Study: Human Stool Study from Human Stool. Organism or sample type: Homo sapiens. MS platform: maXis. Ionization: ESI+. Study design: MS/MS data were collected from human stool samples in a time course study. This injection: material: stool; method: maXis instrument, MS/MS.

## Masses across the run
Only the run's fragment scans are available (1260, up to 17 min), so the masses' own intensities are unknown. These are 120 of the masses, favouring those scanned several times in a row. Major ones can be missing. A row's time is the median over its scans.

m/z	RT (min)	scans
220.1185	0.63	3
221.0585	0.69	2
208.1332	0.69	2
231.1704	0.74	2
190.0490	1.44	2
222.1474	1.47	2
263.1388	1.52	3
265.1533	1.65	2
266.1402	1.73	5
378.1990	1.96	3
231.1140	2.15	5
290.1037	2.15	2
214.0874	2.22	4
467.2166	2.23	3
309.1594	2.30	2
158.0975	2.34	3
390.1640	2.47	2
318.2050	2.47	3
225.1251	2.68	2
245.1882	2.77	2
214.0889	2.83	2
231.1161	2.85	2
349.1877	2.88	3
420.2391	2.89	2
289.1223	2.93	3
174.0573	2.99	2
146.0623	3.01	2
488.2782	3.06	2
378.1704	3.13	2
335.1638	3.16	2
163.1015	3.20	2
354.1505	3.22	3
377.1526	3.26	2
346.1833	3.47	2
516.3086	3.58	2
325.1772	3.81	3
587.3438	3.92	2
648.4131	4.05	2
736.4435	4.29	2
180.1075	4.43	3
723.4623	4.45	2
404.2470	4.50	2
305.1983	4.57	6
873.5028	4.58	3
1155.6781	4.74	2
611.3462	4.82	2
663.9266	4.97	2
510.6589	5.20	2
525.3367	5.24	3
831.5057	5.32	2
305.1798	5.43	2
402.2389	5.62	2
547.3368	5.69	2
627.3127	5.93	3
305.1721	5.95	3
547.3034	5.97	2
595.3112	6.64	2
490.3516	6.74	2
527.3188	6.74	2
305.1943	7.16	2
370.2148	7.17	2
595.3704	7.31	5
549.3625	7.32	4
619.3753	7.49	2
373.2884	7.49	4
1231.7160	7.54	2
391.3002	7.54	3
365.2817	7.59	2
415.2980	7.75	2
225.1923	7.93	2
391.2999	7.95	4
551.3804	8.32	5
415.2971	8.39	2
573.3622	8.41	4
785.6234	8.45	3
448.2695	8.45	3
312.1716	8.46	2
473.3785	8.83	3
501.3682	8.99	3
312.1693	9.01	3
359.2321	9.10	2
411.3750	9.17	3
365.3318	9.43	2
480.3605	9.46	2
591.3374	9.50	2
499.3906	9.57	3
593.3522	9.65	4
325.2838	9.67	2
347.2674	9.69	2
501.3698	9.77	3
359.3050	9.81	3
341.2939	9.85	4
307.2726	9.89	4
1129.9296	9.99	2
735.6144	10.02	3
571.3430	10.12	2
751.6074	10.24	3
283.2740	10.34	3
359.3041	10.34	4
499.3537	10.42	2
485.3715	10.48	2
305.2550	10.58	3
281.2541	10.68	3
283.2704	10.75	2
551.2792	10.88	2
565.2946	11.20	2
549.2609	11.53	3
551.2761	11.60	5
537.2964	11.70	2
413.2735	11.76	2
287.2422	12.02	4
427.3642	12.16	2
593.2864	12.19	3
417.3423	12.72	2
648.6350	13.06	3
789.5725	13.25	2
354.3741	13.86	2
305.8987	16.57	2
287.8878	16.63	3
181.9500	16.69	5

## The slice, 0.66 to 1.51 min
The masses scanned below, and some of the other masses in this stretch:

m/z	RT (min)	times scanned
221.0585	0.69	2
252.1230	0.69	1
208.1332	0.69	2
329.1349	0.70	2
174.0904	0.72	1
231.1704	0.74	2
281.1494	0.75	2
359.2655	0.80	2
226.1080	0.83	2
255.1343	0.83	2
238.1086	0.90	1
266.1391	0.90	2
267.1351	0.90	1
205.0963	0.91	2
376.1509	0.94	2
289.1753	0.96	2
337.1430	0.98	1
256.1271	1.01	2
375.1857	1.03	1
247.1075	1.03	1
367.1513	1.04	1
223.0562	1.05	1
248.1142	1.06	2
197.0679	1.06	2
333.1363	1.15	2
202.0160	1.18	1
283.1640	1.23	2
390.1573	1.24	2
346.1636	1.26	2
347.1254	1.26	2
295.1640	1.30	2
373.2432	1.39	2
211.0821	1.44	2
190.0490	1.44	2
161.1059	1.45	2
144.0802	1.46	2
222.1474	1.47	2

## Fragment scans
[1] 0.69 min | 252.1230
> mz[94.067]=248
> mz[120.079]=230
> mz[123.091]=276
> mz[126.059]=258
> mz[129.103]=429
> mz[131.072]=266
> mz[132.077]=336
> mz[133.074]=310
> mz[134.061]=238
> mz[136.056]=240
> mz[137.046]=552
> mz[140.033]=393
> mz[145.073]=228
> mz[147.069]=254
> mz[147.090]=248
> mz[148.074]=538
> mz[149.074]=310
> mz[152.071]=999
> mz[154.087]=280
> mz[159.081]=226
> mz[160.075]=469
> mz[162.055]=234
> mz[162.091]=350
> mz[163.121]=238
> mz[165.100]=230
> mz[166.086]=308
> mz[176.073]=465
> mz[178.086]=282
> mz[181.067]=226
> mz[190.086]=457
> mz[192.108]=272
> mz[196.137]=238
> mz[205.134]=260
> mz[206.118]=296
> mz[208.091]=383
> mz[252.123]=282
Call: Best ion formula, uncertain: C13H18NO4+. Confidence 0.77.
Peaks: 252.123 C13H18NO4+ (precursor); 206.118 C12H16NO2+; 190.086 C11H12NO2+; 178.086 C10H12NO2+; 176.073 C10H10NO2+; 166.086 C9H12NO2+; 162.091 C10H12NO+; 162.055 C9H8NO2+; 160.075 C10H10NO+; 159.081 C11H11O+; 154.087 C8H12NO2+; 152.071 C8H10NO2+; 148.074 C9H10NO+; 140.033 C6H6NO3+; 134.061 C8H8NO+; 120.079 C8H10N+

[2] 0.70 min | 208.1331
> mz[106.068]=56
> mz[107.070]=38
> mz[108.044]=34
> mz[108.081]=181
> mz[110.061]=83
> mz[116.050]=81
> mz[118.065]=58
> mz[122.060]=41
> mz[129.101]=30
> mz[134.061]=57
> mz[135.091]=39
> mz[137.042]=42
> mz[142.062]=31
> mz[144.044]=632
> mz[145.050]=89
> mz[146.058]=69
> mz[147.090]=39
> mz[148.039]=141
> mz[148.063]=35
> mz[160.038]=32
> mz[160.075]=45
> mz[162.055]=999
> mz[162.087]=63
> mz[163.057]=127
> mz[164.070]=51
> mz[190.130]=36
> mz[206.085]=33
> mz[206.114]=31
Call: Ion formula C12H18NO2+; adduct and structure open. Much of the strong signal is not assigned to this ion.

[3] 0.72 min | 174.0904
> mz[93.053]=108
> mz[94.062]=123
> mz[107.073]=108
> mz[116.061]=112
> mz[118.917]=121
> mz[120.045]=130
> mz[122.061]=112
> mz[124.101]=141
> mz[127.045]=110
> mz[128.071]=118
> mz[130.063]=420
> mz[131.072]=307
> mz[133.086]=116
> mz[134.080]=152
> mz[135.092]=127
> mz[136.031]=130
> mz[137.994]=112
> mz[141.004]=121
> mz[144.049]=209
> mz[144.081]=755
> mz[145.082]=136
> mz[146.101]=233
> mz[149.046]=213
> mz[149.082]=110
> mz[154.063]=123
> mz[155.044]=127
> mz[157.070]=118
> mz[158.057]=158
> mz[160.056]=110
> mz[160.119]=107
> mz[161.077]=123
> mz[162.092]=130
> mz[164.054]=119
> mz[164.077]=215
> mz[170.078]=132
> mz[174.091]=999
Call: Best ion formula, uncertain: C11H12NO+. Much of the strong signal is not assigned to this ion.

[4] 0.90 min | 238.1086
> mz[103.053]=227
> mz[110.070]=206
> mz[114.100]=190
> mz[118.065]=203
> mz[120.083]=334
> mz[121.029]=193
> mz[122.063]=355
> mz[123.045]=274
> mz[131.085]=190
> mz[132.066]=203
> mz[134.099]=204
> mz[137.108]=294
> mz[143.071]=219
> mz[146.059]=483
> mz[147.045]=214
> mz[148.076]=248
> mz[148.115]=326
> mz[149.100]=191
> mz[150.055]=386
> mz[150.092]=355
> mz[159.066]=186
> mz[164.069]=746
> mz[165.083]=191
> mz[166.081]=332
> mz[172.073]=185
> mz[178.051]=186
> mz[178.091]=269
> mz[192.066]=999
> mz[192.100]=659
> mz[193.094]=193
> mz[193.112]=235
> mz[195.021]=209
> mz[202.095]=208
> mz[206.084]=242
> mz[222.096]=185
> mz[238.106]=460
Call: Likely formula C12H15NO4 ([M+H]+, ion C12H16NO4+). Confidence 0.80.
Structure candidates for C12H15NO4 [M+H]+, most likely first: Ethopabate, CCOc1cc(NC(C)=O)ccc1C(=O)OC (25%); not listed (75%)
Peaks: 238.106 C12H16NO4+ (precursor); 206.084 C11H12NO3+; 192.100 C11H14NO2+; 192.066 C10H10NO3+; 178.051 C9H8NO3+; 164.069 C9H10NO2+; 159.066 C7H11O4+; 150.092 C9H12NO+; 150.055 C8H8NO2+; 148.076 C9H10NO+; 147.045 C9H7O2+; 146.059 C9H8NO+; 143.071 C7H11O3+; 132.066 C5H10NO3+; 131.085 C10H11+; 123.045 C7H7O2+; 121.029 C7H5O2+; 118.065 C8H8N+; 103.053 C8H7+

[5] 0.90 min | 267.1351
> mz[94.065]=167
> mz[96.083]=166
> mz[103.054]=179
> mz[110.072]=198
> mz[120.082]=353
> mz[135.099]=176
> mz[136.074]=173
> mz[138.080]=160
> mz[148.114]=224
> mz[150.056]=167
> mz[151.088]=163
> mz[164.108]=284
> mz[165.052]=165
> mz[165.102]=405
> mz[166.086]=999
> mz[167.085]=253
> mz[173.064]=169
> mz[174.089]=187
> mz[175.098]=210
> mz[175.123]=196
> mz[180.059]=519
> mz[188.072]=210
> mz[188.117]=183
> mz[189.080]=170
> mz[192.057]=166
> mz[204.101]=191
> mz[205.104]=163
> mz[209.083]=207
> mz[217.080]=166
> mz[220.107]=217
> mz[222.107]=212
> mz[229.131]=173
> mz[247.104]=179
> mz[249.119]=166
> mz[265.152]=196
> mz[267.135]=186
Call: Tentative formulas, best first: C13H19N2O4+ 0.17.

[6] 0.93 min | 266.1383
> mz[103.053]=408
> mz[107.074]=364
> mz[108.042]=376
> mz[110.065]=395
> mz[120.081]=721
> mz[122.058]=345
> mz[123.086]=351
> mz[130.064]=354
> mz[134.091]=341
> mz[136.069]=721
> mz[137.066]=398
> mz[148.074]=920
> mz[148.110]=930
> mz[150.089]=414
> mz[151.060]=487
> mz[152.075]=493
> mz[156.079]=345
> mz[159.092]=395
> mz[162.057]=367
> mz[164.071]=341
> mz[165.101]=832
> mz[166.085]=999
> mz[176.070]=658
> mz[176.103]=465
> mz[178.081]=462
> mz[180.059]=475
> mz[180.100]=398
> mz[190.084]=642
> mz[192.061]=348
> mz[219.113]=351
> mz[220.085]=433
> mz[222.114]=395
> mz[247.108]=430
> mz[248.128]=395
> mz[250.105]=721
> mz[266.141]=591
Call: Best ion formula, uncertain: C14H20NO4+. Confidence 0.59.
Peaks: 266.141 C14H20NO4+ (precursor); 250.105 C13H16NO4+; 248.128 C14H18NO3+; 222.114 C12H16NO3+; 180.100 C10H14NO2+; 176.070 C10H10NO2+; 166.085 C9H12NO2+; 164.071 C9H10NO2+; 162.057 C9H8NO2+; 156.079 C11H10N+; 148.074 C9H10NO+; 130.064 C9H8N+; 120.081 C8H10N+; 103.053 C8H7+

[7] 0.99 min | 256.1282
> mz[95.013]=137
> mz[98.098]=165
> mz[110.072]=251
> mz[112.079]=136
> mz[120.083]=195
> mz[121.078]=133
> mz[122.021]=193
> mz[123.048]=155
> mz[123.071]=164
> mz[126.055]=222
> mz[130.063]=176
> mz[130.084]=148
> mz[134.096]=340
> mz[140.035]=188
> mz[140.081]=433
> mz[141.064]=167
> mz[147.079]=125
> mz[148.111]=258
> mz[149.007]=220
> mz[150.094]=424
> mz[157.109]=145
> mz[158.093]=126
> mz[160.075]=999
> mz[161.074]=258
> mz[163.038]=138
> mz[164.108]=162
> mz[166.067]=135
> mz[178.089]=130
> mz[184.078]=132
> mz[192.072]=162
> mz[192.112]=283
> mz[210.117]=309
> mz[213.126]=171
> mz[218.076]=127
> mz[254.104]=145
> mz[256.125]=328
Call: Neutral losses: CH2O2 + H2O to 192.112, C6H10O4 to 110.072. By mass alone: 98.098 C6H12N+.

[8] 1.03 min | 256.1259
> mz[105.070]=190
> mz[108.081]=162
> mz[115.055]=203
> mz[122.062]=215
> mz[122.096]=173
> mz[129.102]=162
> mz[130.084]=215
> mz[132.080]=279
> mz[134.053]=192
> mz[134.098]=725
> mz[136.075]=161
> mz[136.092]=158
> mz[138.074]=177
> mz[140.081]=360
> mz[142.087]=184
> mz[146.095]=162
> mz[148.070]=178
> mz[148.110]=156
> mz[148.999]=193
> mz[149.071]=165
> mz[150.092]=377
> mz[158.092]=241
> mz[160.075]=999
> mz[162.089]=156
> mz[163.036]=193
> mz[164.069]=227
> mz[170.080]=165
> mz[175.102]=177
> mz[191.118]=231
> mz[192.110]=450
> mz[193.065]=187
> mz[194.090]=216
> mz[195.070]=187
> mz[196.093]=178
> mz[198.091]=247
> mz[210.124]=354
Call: Neutral losses: CH2O2 + H2O to 192.110. Tentative formulas, best first: C11H18N3O4+ 0.23.

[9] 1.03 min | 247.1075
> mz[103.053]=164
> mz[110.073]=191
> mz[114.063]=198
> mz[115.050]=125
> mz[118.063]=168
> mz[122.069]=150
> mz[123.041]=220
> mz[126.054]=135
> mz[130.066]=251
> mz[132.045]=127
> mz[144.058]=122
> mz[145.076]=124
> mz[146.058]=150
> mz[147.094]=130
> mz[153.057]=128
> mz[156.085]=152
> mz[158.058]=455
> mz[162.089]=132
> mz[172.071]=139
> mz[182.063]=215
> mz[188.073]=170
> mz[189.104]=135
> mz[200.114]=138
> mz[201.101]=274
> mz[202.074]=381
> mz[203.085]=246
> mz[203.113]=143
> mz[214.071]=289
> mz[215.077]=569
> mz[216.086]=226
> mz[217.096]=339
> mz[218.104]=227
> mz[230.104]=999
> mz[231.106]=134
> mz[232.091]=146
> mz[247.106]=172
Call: Best ion formula, uncertain: C13H15N2O3+. Confidence 0.83.
Peaks: 247.106 C13H15N2O3+ (precursor); 217.096 C12H13N2O2+; 201.101 C12H13N2O+; 189.104 C11H13N2O+; 162.089 C10H12NO+; 146.058 C9H8NO+; 145.076 C9H9N2+; 132.045 C8H6NO+; 130.066 C9H8N+; 126.054 C6H8NO2+; 115.050 C4H7N2O2+; 103.053 C8H7+

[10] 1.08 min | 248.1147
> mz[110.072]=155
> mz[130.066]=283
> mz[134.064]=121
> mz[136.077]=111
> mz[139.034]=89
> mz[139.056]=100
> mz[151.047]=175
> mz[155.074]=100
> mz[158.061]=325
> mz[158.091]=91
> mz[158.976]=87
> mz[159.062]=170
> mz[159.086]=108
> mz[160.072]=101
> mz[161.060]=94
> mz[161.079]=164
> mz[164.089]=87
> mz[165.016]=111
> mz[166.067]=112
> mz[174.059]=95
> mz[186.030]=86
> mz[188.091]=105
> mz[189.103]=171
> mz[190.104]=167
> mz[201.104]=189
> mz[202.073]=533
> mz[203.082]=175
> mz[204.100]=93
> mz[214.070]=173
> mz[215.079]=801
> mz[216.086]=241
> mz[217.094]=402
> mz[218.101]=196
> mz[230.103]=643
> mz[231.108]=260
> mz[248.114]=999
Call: Neutral losses: H2O to 230.103, C2H6O to 202.073.

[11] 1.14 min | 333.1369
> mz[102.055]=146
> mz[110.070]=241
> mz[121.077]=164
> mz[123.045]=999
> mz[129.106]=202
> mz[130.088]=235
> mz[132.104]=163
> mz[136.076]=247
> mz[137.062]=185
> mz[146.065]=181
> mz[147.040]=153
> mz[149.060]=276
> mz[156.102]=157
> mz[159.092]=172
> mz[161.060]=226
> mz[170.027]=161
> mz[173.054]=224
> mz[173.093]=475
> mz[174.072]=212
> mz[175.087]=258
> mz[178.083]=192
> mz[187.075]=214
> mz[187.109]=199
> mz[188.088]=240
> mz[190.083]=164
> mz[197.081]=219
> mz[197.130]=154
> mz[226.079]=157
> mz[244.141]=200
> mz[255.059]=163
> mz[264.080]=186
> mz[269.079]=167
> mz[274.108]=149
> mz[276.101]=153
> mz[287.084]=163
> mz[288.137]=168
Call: By mass alone: 173.054 C6H9N2O4+, 132.104 C6H14NO2+, 102.055 C4H8NO2+.

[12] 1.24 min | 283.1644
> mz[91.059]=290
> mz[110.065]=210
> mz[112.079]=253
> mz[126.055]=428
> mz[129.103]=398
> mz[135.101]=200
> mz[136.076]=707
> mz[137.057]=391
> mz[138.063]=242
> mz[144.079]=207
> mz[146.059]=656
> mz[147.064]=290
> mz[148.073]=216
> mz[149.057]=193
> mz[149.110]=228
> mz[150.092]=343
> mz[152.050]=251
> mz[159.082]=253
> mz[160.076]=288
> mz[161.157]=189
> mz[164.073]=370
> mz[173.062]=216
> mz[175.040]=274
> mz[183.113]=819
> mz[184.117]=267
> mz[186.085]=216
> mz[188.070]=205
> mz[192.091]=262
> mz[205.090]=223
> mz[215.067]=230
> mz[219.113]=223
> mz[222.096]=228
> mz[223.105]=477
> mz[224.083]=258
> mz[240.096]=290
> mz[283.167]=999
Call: By mass alone: 135.101 C6H15O3+. Tentative formulas, best first: C14H23N2O4+ 0.33.

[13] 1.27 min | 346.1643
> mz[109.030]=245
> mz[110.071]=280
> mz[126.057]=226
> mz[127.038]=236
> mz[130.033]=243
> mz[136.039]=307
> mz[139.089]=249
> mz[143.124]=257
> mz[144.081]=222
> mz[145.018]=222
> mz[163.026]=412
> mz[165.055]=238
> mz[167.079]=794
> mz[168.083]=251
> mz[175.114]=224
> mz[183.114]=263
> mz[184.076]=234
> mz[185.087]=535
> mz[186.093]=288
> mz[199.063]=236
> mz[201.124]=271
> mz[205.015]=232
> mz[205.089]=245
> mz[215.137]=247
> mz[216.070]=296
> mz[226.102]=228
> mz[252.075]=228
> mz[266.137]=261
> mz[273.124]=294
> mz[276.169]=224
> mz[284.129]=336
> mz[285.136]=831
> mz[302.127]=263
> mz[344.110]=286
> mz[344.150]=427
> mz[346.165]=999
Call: Best ion formula, uncertain: C19H24NO5+. This scan alone may not settle the call. Confidence 0.71.
Peaks: 346.165 C19H24NO5+ (precursor); 284.129 C17H18NO3+; 266.137 C14H20NO4+; 186.093 C12H12NO+; 184.076 C12H10NO+; 165.055 C9H9O3+; 144.081 C10H10N+; 136.039 C7H6NO2+; 127.038 C6H7O3+; 126.057 C6H8NO2+; 109.030 C6H5O2+

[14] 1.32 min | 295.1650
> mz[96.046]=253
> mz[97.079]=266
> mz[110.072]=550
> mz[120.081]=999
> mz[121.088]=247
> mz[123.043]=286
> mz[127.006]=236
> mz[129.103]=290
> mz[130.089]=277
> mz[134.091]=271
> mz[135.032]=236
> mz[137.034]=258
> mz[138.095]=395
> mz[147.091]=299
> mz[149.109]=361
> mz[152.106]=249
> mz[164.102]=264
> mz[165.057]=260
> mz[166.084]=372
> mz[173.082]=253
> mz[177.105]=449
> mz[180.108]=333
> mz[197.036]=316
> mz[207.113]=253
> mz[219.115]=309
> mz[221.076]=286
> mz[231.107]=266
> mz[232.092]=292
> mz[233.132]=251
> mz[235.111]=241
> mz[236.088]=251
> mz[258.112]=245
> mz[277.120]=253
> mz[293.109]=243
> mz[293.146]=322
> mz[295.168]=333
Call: Best ion formula, uncertain: C15H23N2O4+. This scan alone may not settle the call.

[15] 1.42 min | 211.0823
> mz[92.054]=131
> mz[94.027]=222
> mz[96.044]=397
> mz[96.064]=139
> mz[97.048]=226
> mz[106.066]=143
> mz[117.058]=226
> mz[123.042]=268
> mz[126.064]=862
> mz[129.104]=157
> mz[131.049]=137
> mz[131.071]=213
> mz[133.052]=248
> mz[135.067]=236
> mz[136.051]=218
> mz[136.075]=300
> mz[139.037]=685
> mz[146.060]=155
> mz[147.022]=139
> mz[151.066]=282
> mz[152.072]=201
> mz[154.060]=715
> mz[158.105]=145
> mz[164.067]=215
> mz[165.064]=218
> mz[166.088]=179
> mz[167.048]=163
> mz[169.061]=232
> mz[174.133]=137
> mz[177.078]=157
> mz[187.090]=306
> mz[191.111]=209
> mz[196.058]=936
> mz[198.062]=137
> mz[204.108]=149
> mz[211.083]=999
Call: Tentatively 1,3,7-trimethyluric acid, Cn1c(=O)c2c(nc(O)n2C)n(C)c1=O (C8H10N4O3, [M+H]+). Confidence 0.58.
Structure candidates for C8H10N4O3 [M+H]+, most likely first: 1,3,7-trimethyluric acid, Cn1c(=O)c2c(nc(O)n2C)n(C)c1=O (58%); 1,3,9-trimethyluric acid, Cn1c(=O)c2[nH]c(=O)n(C)c2n(C)c1=O (9%); 1,7,9-trimethyl-3H-purine-2,6,8-trione, Cn1c(=O)[nH]c2c(c1=O)n(C)c(=O)n2C (8%); not listed (25%)
Peaks: 211.083 C8H11N4O3+ (precursor); 169.061 C7H9N2O3+; 154.060 C6H8N3O2+; 136.051 C6H6N3O+; 135.067 C6H7N4+; 133.052 C6H5N4+; 106.066 C7H8N+; 96.044 C5H6NO+

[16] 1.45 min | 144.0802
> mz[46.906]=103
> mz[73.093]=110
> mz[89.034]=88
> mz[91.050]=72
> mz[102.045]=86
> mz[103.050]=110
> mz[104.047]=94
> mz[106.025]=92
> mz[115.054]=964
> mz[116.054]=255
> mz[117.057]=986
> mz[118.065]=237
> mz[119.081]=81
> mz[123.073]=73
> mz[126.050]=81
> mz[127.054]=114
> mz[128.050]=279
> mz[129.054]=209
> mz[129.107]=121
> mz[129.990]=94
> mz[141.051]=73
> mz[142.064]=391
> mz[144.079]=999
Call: Neutral losses: NH3 to 127.054. Tentative formulas, best first: C10H10N+ 0.95. If C10H10N+: fragment formulas: 128.050 C9H6N+, 127.054 C10H7+, 118.065 C8H8N+, 115.054 C9H7+.

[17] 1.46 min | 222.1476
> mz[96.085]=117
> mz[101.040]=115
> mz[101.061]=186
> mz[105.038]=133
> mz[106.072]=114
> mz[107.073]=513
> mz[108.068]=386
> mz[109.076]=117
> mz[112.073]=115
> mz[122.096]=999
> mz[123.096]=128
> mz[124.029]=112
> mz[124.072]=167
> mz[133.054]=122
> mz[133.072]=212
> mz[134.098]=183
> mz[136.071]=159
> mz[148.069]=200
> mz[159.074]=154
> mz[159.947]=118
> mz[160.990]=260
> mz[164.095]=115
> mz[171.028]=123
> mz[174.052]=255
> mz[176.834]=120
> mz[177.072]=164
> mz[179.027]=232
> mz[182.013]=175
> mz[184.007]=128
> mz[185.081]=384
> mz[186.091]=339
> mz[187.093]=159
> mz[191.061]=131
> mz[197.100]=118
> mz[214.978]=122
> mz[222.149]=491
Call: Best ion formula, uncertain: C13H20NO2+. This scan alone may not settle the call. Much of the strong signal is not assigned to this ion.

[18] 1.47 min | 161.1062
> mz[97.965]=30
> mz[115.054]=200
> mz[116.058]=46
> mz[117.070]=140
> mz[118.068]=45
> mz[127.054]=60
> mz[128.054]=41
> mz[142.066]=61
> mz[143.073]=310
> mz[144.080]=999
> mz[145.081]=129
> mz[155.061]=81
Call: Likely Tryptamine, NCCc1c[nH]c2ccccc12 (C10H12N2, [M+H]+). Confidence 0.78. Likely class: Indoles and derivatives. This scan alone may not settle the call.
Structure candidates for C10H12N2 [M+H]+, most likely first: Tryptamine, NCCc1c[nH]c2ccccc12 (78%); not listed (22%)
Peaks: 144.080 C10H10N+; 117.070 C9H9+; 115.054 C9H7+

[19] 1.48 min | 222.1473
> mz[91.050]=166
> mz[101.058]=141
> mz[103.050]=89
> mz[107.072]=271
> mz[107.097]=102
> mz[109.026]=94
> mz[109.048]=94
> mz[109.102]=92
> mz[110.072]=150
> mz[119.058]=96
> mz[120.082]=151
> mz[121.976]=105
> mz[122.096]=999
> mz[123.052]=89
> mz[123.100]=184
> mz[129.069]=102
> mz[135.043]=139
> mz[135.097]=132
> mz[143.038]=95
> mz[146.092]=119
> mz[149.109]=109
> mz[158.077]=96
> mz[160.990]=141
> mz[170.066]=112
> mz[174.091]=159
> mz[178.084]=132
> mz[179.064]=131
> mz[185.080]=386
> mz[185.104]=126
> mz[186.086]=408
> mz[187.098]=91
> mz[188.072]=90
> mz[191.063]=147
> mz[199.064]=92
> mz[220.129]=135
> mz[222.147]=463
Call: Best ion formula, uncertain: C13H20NO2+. This scan alone may not settle the call. Much of the strong signal is not assigned to this ion.

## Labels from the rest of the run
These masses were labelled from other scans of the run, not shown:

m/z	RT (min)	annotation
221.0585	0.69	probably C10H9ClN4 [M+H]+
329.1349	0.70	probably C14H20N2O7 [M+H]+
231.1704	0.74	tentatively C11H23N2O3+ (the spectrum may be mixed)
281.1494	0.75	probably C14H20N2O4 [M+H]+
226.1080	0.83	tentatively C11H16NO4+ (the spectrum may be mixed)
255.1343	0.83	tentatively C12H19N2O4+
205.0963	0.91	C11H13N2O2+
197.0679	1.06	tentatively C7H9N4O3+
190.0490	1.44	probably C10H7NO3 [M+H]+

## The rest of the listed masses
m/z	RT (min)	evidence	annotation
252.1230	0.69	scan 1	tentatively C13H18NO4+
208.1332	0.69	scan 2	probably C12H18NO2+ (the spectrum may be mixed)
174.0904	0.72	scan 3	tentatively C11H12NO+ (the spectrum may be mixed)
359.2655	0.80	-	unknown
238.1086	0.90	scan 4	probably C12H15NO4 [M+H]+
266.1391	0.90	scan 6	tentatively C14H20NO4+
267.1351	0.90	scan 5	unknown
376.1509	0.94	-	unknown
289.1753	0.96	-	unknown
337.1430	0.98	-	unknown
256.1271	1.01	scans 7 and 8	unknown
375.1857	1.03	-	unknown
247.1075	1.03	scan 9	tentatively C13H15N2O3+
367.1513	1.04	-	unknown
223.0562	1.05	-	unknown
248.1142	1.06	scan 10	unknown
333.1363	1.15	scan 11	unknown
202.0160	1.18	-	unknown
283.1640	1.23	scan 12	unknown
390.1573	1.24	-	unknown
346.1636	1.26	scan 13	tentatively C19H24NO5+
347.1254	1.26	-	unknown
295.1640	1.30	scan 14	tentatively C15H23N2O4+
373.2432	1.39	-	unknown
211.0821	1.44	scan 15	tentatively 1,3,7-trimethyluric acid, C8H10N4O3 [M+H]+
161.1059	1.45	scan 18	likely Tryptamine, C10H12N2 [M+H]+
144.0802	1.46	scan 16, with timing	probably [M+H-NH3]+ of the molecule that gives 161.1059 (likely Tryptamine)
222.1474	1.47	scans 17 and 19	tentatively C13H20NO2+ (the spectrum may be mixed)

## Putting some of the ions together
- At 1.45 min, 2 masses probably come from one molecule, likely Tryptamine (C10H12N2): 161.1059 [M+H]+ and 144.0802 [M+H-NH3]+.